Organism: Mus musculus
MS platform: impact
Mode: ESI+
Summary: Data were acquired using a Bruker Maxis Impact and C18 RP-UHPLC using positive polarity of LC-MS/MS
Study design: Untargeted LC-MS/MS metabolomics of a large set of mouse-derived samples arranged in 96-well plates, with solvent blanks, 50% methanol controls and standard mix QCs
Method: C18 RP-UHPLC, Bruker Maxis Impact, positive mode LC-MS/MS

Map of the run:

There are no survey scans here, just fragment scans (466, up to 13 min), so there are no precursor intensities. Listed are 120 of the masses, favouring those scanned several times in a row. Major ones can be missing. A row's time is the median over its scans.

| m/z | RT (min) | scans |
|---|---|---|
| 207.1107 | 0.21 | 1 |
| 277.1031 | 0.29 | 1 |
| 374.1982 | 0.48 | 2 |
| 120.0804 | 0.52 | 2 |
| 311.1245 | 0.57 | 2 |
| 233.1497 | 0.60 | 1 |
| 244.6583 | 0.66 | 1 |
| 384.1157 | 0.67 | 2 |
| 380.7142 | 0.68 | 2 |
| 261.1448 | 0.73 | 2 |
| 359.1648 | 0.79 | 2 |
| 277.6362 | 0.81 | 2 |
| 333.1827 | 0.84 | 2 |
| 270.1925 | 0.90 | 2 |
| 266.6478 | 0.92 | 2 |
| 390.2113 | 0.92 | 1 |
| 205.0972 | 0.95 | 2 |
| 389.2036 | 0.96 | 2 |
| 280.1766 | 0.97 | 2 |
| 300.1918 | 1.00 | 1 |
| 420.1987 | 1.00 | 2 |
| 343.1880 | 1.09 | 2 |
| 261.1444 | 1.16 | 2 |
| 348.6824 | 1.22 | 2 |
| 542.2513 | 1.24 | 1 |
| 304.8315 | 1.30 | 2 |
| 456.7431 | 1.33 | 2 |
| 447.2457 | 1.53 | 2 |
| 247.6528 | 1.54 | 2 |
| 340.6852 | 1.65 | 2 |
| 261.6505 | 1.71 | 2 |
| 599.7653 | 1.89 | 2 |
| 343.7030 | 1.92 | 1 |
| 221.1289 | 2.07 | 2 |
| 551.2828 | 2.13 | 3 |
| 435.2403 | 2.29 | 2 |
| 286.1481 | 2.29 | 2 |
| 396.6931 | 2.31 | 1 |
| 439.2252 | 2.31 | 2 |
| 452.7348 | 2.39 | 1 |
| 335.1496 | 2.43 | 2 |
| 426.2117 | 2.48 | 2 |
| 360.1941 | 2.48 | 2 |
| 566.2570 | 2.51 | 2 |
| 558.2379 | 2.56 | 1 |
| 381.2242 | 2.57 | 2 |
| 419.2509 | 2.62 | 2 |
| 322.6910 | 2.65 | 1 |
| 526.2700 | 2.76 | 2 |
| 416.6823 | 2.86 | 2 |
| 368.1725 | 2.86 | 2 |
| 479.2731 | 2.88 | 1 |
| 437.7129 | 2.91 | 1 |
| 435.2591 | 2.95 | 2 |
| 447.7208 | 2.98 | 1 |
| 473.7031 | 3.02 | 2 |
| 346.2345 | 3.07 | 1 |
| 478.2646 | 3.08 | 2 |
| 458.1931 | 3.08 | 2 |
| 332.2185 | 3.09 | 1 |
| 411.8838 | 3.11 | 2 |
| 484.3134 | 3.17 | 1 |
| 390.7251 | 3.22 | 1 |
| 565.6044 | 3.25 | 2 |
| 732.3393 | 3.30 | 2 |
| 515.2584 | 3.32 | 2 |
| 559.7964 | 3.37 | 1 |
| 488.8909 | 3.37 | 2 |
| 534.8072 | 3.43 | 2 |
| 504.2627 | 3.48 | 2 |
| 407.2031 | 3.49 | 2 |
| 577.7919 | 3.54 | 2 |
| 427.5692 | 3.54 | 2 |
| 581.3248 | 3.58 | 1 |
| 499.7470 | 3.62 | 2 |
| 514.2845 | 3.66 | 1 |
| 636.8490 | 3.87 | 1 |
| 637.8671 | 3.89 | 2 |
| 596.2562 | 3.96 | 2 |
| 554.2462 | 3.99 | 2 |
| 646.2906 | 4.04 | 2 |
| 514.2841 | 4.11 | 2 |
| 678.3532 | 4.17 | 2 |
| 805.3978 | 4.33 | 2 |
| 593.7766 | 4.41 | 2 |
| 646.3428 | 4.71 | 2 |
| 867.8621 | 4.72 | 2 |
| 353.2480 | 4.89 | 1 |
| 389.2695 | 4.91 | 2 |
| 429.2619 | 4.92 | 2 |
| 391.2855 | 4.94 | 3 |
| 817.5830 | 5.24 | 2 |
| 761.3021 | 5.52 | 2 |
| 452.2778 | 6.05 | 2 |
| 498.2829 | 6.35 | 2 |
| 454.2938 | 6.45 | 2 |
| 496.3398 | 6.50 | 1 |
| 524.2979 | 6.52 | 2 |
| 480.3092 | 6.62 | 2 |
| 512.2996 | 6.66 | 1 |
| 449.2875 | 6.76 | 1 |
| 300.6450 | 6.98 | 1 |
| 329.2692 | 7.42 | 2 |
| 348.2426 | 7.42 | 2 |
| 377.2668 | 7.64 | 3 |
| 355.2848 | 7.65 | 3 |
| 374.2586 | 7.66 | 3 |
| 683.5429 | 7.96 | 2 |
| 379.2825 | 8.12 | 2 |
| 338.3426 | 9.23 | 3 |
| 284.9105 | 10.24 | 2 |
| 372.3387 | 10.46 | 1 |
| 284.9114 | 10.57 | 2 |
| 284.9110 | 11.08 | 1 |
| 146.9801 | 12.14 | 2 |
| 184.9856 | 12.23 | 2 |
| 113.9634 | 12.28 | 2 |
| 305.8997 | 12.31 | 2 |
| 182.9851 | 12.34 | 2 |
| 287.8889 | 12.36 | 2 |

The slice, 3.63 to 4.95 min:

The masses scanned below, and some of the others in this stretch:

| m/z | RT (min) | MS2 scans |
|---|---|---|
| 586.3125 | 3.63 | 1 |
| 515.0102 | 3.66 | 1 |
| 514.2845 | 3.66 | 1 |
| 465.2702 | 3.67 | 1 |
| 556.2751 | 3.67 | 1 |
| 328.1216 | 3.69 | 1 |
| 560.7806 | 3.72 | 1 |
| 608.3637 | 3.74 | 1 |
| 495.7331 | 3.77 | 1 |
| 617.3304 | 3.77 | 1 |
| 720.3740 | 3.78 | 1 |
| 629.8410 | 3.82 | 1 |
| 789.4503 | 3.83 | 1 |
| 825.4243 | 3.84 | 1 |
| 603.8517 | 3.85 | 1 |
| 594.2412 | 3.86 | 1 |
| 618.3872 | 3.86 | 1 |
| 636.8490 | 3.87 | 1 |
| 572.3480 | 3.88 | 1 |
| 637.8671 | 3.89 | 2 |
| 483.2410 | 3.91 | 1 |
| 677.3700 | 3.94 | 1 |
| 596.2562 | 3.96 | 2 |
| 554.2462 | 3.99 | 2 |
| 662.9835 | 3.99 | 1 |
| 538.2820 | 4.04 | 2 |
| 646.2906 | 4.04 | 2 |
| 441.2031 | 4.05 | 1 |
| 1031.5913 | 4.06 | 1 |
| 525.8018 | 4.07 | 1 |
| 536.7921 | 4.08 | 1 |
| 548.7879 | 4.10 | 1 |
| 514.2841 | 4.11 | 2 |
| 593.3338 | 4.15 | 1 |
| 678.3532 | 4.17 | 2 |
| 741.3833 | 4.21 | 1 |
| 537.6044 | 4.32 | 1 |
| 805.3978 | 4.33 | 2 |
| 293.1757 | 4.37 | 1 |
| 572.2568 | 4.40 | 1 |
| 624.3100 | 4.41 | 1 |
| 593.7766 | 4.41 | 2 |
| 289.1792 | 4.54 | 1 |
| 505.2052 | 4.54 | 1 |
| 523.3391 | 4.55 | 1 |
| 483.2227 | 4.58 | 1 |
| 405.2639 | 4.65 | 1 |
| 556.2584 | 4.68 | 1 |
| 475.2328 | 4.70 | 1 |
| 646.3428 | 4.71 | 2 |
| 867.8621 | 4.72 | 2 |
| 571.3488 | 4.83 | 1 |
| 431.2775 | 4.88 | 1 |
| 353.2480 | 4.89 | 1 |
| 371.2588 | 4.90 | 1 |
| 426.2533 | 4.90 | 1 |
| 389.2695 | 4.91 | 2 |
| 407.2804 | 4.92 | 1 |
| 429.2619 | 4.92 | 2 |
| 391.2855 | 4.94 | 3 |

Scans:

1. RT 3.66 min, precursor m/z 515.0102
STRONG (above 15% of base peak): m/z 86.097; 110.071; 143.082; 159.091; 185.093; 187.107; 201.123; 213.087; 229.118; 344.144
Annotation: By mass alone: 159.091 C10H11N2+, 86.097 C5H12N+. Possible markers: 159.091 (tryptophan immonium), 86.097 (leucine or isoleucine immonium).

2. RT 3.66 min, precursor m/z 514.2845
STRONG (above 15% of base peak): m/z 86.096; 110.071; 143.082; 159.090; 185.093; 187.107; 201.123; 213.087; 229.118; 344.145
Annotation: The ion is C26H44NO7S+. This scan alone may not settle the call. Much of the strong signal is not assigned to this ion.

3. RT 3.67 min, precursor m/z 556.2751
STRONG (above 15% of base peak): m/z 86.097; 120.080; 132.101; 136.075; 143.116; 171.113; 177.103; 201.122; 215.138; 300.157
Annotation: By mass alone: 86.097 C5H12N+. Possible markers: 86.097 (leucine or isoleucine immonium).

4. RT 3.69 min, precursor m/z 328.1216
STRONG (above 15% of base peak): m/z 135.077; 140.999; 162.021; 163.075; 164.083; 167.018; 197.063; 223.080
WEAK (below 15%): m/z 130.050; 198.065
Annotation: Likely formula C15H21NO5S ([M+H]+, ion C15H22NO5S+). (p = 0.98).
Peaks: 197.063 C10H13O2S+ | 164.083 C10H12O2+• | 163.075 C10H11O2+ | 162.021 C5H8NO3S+ | 130.050 C5H8NO3+

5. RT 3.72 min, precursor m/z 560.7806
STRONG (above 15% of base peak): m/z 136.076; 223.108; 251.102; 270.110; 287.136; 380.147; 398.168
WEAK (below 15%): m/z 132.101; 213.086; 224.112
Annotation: By mass alone: 136.076 C8H10NO+. Possible markers: 136.076 (tyrosine immonium).

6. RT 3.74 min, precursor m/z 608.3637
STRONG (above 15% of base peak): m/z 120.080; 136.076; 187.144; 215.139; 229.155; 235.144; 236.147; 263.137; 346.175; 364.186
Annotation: Likely formula C30H49N5O8 ([M+H]+, ion C30H50N5O8+). (p = 0.97). Class: Carboxylic acids and derivatives.
Peaks: 364.186 C18H26N3O5+ | 346.175 C18H24N3O4+ | 235.144 C13H19N2O2+ | 229.155 C11H21N2O3+ | 215.139 C10H19N2O3+ | 187.144 C9H19N2O2+ | 136.076 C8H10NO+

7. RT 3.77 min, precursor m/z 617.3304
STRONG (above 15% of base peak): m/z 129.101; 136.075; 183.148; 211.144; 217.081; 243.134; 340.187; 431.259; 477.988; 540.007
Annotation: No annotation.

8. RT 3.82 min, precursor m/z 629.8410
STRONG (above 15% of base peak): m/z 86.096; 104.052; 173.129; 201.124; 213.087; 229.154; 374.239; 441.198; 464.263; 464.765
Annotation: By mass alone: 86.096 C5H12N+. Possible markers: 86.096 (leucine or isoleucine immonium).

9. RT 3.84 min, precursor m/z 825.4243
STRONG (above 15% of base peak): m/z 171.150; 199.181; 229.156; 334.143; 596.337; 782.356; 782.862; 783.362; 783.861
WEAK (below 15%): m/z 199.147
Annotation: Unknown.

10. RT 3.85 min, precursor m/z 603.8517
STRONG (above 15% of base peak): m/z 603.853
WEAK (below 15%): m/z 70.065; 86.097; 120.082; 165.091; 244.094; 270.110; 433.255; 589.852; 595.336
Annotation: By mass alone: 165.091 C10H13O2+, 86.097 C5H12N+, 70.065 C4H8N+. Possible markers: 86.097 (leucine or isoleucine immonium), 70.065 (proline immonium).

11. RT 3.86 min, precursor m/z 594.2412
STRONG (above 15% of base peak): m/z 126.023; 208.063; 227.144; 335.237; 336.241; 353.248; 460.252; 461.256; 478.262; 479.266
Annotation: Likely formula C26H43NO10S2 ([M+H]+, ion C26H44NO10S2+). (p = 0.86). Class: Steroids and steroid derivatives.
Candidates for C26H43NO10S2 [M+H]+, with the chance of each: CC(CCC(=O)NCCS(=O)(=O)O)C1CCC2C3C(=O)CC4CC(OS(=O)(=O)O)CCC4(C)C3CC(O)C12C (in silico) 4% | CC(CCC(=O)NCCS(=O)(=O)O)C1CCC2C3C(OS(=O)(=O)O)CC4CC(=O)CCC4(C)C3CC(O)C12C (in silico) 3% | CC(CCC(=O)NCCS(=O)(=O)O)C1CCC2C3C(O)CC4CC(=O)CCC4(C)C3CC(OS(=O)(=O)O)C12C (in silico) 3% | other 90%
Peaks: 478.262 C22H40NO10+ | 353.248 C24H33O2+ | 335.237 C24H31O+ | 208.063 C7H14NO4S+ | 126.023 C2H8NO3S+

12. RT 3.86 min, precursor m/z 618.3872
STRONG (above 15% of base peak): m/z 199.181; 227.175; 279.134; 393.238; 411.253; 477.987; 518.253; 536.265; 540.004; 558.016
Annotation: Likely formula C32H51N5O7 ([M+H]+, ion C32H52N5O7+). Much of the strong signal is not assigned to this ion.

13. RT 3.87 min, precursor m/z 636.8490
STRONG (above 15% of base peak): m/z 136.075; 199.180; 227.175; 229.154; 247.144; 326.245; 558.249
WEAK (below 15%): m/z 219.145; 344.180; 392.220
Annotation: No confident match or formula.

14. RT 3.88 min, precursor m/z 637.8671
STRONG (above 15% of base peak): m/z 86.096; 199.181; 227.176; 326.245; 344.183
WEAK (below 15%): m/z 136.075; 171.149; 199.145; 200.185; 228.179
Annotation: By mass alone: 171.149 C9H19N2O+, 136.075 C8H10NO+, 86.096 C5H12N+. Possible markers: 86.096 (leucine or isoleucine immonium).

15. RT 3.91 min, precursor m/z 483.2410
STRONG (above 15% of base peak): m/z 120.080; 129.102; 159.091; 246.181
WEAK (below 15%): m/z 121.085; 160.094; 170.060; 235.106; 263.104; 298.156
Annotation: By mass alone: 159.091 C10H11N2+. Possible markers: 159.091 (tryptophan immonium).

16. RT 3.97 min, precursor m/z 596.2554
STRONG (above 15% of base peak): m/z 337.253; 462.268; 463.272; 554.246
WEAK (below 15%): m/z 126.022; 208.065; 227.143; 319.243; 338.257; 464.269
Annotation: [M+H]+ of C26H45NO10S2; a weak lead is 3-Sulfocholyltaurine, CC(CCC(=O)NCCS(=O)(=O)O)C1CCC2C3C(O)CC4CC(OS(=O)(=O)O)CCC4(C)C3CC(O)C12C or something close to it. (p = 0.52).
Candidates for C26H45NO10S2 [M+H]+, with the chance of each: 3-Sulfocholyltaurine, CC(CCC(=O)NCCS(=O)(=O)O)C1CCC2C3C(O)CC4CC(OS(=O)(=O)O)CCC4(C)C3CC(O)C12C 40% | CC(CCC(=O)NCCS(=O)(=O)O)C1CCC2C3C(OS(=O)(=O)O)CC4CC(O)CCC4(C)C3CC(O)C12C 13% | CC(CCC(=O)NCCS(=O)(=O)O)C1CCC2C3C(OS(=O)(=O)O)C(O)C4CC(O)CCC4(C)C3CCC12C 6% | other 41%
Peaks: 554.246 C24H44NO9S2+ | 464.269 C22H42NO7S+ | 337.253 C24H33O+ | 319.243 C21H35S+ | 227.143 C16H19O+ | 126.022 C2H8NO3S+

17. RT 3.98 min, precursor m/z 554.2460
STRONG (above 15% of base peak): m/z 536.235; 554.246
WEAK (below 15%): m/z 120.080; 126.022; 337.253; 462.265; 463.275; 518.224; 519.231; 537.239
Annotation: Precursor loses H2O to 536.235, 2 H2O to 518.224.

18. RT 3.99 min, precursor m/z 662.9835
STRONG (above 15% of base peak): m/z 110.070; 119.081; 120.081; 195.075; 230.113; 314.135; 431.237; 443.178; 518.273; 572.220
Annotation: By mass alone: 119.081 C4H11N2O2+, 110.070 C5H8N3+. Possible markers: 110.070 (histidine immonium).

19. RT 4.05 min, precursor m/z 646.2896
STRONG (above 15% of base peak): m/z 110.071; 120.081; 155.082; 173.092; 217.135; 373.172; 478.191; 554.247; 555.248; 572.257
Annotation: No confident match or formula.

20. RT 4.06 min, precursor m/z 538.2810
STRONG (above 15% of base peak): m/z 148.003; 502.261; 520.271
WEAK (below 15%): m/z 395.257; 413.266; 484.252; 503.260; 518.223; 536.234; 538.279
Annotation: Likely formula C26H45NO7S ([M+Na]+, ion C26H45NNaO7S+). (p = 0.98).
Peaks: 538.279 C26H45NNaO7S+ precursor | 520.271 C26H43NNaO6S+ | 413.266 C24H38NaO4+ | 395.257 C21H40NaO3S+

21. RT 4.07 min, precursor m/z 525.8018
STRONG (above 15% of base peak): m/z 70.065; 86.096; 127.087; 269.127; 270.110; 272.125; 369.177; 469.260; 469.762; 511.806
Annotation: By mass alone: 127.087 C6H11N2O+, 86.096 C5H12N+, 70.065 C4H8N+. Possible markers: 86.096 (leucine or isoleucine immonium), 70.065 (proline immonium).

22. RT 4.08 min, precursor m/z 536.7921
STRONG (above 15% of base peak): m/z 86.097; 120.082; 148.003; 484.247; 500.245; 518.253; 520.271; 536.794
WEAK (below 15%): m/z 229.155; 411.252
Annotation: Unassigned.

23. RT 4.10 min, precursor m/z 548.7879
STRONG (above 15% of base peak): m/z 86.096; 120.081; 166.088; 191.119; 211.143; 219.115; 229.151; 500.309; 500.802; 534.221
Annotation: By mass alone: 86.096 C5H12N+. Possible markers: 86.096 (leucine or isoleucine immonium).

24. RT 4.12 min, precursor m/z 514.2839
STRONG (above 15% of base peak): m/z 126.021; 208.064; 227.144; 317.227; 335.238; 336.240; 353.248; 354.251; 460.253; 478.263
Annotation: Tentatively 7-oxo-taurodeoxycholate, CC(CCC(=O)NCCS(=O)(=O)O)C1CCC2C3C(=O)CC4CC(O)CCC4(C)C3CC(O)C12C (C26H43NO7S, [M+H]+). (p = 0.70). Class: Steroids and steroid derivatives.
Candidates for C26H43NO7S [M+H]+, with the chance of each: 7-oxo-taurodeoxycholate, CC(CCC(=O)NCCS(=O)(=O)O)C1CCC2C3C(=O)CC4CC(O)CCC4(C)C3CC(O)C12C 70% | other 30%
Peaks: 478.263 C26H40NO5S+ | 460.253 C26H38NO4S+ | 353.248 C24H33O2+ | 317.227 C24H29+ | 208.064 C7H14NO4S+ | 126.021 C2H8NO3S+

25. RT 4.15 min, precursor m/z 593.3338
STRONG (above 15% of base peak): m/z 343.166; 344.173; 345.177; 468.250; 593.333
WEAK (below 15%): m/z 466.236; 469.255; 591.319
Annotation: Likely formula C33H44N4O6 ([M+H]+, ion C33H45N4O6+). (p = 0.88). Class: Tetrapyrroles and derivatives.
Candidates for C33H44N4O6 [M+H]+, with the chance of each: CCC1=C(C)C(=O)NC1CC1=NC(=Cc2[nH]c(CC3NC(=O)C(CC)C3C)c(C)c2CCC(=O)O)C(CCC(=O)O)=C1C (in silico) 12% | CCC=C(C)C(Cc1[nH]c(C=C2N=C(CC3NC(=O)C(C)=C3CC)C(C)=C2CCC(=O)O)c(CCC(=O)O)c1C)NC=O 4% | other 84%
Peaks: 593.333 C33H45N4O6+ precursor | 466.236 C31H32NO3+ | 344.173 C19H24N2O4+• | 343.166 C19H23N2O4+

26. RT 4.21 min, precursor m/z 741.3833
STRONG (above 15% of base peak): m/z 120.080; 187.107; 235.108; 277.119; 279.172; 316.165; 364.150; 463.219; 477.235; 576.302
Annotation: Likely formula C37H52N6O10 ([M+H]+, ion C37H53N6O10+). (p = 0.97).
Candidates for C37H52N6O10 [M+H]+, with the chance of each: CCC(C)C(NC(=O)C(CCC(=O)O)NC(=O)C(Cc1ccccc1)NC(=O)C(CO)NC(=O)C(N)C(C)C)C(=O)NC(Cc1ccccc1)C(=O)O (in silico) 9% | CC(C)CC(NC(=O)C(CCC(=O)O)NC(=O)C(Cc1ccccc1)NC(=O)C(CO)NC(=O)C(N)C(C)C)C(=O)NC(Cc1ccccc1)C(=O)O (in silico) 3% | other 88%
Peaks: 576.302 C28H42N5O8+ | 364.150 C17H22N3O6+ | 316.165 C17H22N3O3+ | 279.172 C18H21N3+• | 277.119 C15H13N6+ | 235.108 C12H15N2O3+ | 187.107 C8H15N2O3+

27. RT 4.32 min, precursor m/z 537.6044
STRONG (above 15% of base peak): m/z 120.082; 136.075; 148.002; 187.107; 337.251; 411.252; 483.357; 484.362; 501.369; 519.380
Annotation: No confident match or formula.

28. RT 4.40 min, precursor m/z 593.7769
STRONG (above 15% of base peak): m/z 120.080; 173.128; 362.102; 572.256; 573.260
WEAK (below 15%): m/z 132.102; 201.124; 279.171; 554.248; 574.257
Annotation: By mass alone: 132.102 C6H14NO2+.

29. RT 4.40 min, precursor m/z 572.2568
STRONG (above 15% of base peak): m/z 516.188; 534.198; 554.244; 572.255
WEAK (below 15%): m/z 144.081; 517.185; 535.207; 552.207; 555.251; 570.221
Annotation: Precursor loses H2O to 554.244. By mass alone: 144.081 C10H10N+.

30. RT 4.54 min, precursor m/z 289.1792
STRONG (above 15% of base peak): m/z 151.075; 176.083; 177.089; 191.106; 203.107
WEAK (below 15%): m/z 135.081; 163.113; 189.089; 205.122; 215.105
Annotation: Likely formula C18H24O3 ([M+H]+, ion C18H25O3+). (p = 0.86).
Peaks: 205.122 C13H17O2+ | 203.107 C13H15O2+ | 191.106 C12H15O2+ | 176.083 C11H12O2+• | 151.075 C9H11O2+ | 135.081 C9H11O+

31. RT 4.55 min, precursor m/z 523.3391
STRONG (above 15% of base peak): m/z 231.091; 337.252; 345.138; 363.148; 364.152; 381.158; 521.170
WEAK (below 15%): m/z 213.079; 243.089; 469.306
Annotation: The ion is C28H47N2O7+. This scan alone may not settle the call. Much of the strong signal is not assigned to this ion.

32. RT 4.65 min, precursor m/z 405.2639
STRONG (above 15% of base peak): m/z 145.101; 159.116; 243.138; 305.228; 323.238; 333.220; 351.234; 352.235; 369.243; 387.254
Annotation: The ion is C24H37O5+. This scan alone may not settle the call.

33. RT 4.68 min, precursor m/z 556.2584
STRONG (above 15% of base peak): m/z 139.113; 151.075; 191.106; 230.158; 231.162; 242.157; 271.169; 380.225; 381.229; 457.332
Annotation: Likely formula C27H41NO9S ([M+H]+, ion C27H42NO9S+). (p = 0.88).
Candidates for C27H41NO9S [M+H]+, with the chance of each: CSCCNC(=O)C(C)CCCC1(C)CCc2cc(OC3OC(C(=O)O)C(O)C(O)C3O)c(C)c(C)c2O1 (in silico) 17% | other 83%
Peaks: 380.225 C21H34NO3S+ | 271.169 C18H23O2+ | 242.157 C13H24NOS+ | 230.158 C12H24NOS+ | 191.106 C12H15O2+ | 151.075 C9H11O2+

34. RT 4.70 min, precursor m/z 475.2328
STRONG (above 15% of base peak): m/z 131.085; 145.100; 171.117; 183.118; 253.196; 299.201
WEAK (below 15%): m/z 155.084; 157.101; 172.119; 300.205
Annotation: Likely formula C26H34O8 ([M+H]+, ion C26H35O8+). (p = 0.92).
Peaks: 299.201 C20H27O2+ | 253.196 C19H25+ | 171.117 C13H15+ | 157.101 C12H13+ | 155.084 C12H11+ | 145.100 C11H13+ | 131.085 C10H11+

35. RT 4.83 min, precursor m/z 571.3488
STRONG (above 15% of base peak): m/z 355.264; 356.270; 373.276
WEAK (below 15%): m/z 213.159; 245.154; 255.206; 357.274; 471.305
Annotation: The ion is C30H51O10+. Much of the strong signal is not assigned to this ion.

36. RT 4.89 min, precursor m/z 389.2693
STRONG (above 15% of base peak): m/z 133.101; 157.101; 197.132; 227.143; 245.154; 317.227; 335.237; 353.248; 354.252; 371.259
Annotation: Likely 7-Ketodeoxycholic acid, CC(CCC(=O)O)C1CCC2C3C(=O)CC4CC(O)CCC4(C)C3CC(O)C12C (C24H38O5, [M+H-H2O]+). (p = 0.74). Class: Steroids and steroid derivatives.
Candidates, with the chance of each: 7-Ketodeoxycholic acid, CC(CCC(=O)O)C1CCC2C3C(=O)CC4CC(O)CCC4(C)C3CC(O)C12C as [M+H-H2O]+ 74% | 9(11),(5beta)-Cholenic acid-3alpha-ol-12-one, CC(CCC(=O)O)C1CCC2C3CCC4CC(O)CCC4(C)C3=CC(=O)C12C as [M+H]+ 4% | other 22%
Peaks: 371.259 C24H35O3+ | 353.248 C24H33O2+ | 335.237 C24H31O+ | 317.227 C24H29+ | 245.154 C16H21O2+ | 227.143 C16H19O+ | 197.132 C15H17+ | 157.101 C12H13+ | 133.101 C10H13+

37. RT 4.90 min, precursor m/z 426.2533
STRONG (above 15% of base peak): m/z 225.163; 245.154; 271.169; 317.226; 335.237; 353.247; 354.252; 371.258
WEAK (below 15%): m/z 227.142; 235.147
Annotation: No annotation.

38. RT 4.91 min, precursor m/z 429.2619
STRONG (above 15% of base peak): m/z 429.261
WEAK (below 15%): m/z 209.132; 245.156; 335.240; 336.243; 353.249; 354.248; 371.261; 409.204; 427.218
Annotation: The ion is C24H38NaO5+. This scan alone may not settle the call.

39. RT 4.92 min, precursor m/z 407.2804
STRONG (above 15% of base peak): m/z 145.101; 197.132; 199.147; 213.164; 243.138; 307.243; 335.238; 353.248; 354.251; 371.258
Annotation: Elutes with scan 36, and together they fit one molecule, C24H38O5, as [M+H-H2O]+ there and [M+H]+ here. Going by this scan only: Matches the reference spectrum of 3-alpha-7-beta-12-keto. Formula C24H38O5, ion [M+H]+, structure CC(CCC(=O)O)C1CCC2C3C(O)CC4CC(O)CCC4(C)C3CC(=O)C12C.
Peaks: 371.258 C24H35O3+ | 353.248 C24H33O2+ | 335.238 C24H31O+ | 307.243 C23H31+ | 213.164 C16H21+ | 199.147 C15H19+ | 197.132 C15H17+ | 145.101 C11H13+

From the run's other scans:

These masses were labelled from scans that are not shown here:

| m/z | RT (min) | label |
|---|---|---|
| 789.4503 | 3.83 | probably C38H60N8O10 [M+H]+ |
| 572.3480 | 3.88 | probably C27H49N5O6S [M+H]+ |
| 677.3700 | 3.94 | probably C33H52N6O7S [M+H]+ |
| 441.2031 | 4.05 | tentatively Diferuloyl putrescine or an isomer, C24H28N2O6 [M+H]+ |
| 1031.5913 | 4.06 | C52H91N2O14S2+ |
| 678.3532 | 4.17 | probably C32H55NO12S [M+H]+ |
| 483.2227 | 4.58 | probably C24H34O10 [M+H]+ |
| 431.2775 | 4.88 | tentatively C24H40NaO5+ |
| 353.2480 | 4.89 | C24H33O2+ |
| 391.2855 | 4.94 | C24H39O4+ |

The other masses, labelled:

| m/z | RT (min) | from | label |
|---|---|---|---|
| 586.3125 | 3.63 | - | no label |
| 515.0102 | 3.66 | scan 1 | no label |
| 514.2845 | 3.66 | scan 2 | probably C26H44NO7S+ (the spectrum may be mixed) |
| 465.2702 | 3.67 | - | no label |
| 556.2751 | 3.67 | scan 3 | no label |
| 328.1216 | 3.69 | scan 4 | probably C15H21NO5S [M+H]+ |
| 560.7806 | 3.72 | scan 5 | no label |
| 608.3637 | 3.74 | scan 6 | probably C30H49N5O8 [M+H]+ |
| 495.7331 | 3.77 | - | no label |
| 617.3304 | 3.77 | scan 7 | no label |
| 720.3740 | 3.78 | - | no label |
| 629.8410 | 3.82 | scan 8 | no label |
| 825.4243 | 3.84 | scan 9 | no label |
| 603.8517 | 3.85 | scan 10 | no label |
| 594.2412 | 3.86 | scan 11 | probably C26H43NO10S2 [M+H]+ |
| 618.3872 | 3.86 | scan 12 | probably C32H51N5O7 [M+H]+ (the spectrum may be mixed) |
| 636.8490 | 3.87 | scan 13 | no label |
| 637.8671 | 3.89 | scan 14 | no label |
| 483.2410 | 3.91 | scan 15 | no label |
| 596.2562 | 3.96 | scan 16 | tentatively 3-Sulfocholyltaurine or an isomer, C26H45NO10S2 [M+H]+ |
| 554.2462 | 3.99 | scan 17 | no label |
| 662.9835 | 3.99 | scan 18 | no label |
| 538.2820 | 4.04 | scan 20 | probably C26H45NO7S [M+Na]+ |
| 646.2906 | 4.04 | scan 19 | no label |
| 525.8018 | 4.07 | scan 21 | no label |
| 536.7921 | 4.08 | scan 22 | no label |
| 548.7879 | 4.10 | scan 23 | no label |
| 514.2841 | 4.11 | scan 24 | tentatively 7-oxo-taurodeoxycholate, C26H43NO7S [M+H]+ |
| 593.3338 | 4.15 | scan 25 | probably C33H44N4O6 [M+H]+ |
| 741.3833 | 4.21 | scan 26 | probably C37H52N6O10 [M+H]+ |
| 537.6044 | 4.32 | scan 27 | no label |
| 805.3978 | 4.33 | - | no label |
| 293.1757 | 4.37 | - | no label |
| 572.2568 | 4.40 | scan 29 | no label |
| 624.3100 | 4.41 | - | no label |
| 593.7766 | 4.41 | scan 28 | no label |
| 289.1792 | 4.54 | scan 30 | probably C18H24O3 [M+H]+ |
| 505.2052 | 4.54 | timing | probably [M+Na]+ of the molecule that gives 483.2227 (C24H34O10) |
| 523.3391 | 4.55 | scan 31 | probably C28H47N2O7+ (the spectrum may be mixed) |
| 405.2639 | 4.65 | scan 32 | probably C24H37O5+ |
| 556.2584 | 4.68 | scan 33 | probably C27H41NO9S [M+H]+ |
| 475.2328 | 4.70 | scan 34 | probably C26H34O8 [M+H]+ |
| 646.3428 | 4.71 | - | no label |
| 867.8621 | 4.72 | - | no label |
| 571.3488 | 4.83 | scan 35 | probably C30H51O10+ (the spectrum may be mixed) |
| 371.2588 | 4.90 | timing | probably [M+H-2H2O]+ of the molecule that gives 407.2804 (putatively 3-alpha-7-beta-12-keto) |
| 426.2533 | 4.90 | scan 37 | no label |
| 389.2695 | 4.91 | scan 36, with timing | likely 7-Ketodeoxycholic acid, C24H38O5 [M+H-H2O]+, though it may just be [M+H-H2O]+ of the molecule that gives 407.2804 (putatively 3-alpha-7-beta-12-keto) |
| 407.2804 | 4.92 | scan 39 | putatively 3-alpha-7-beta-12-keto, C24H38O5 [M+H]+ |
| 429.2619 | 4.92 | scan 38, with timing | probably [M+Na]+ of the molecule that gives 407.2804 (putatively 3-alpha-7-beta-12-keto) |

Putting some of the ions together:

- At 4.58 min, 2 masses probably come from one molecule, C24H34O10: 483.2227 [M+H]+ and 505.2052 [M+Na]+.
- At 4.92 min, 3 masses probably come from one molecule, putatively 3-alpha-7-beta-12-keto (C24H38O5): 407.2804 [M+H]+, 429.2619 [M+Na]+ and 371.2588 [M+H-2H2O]+.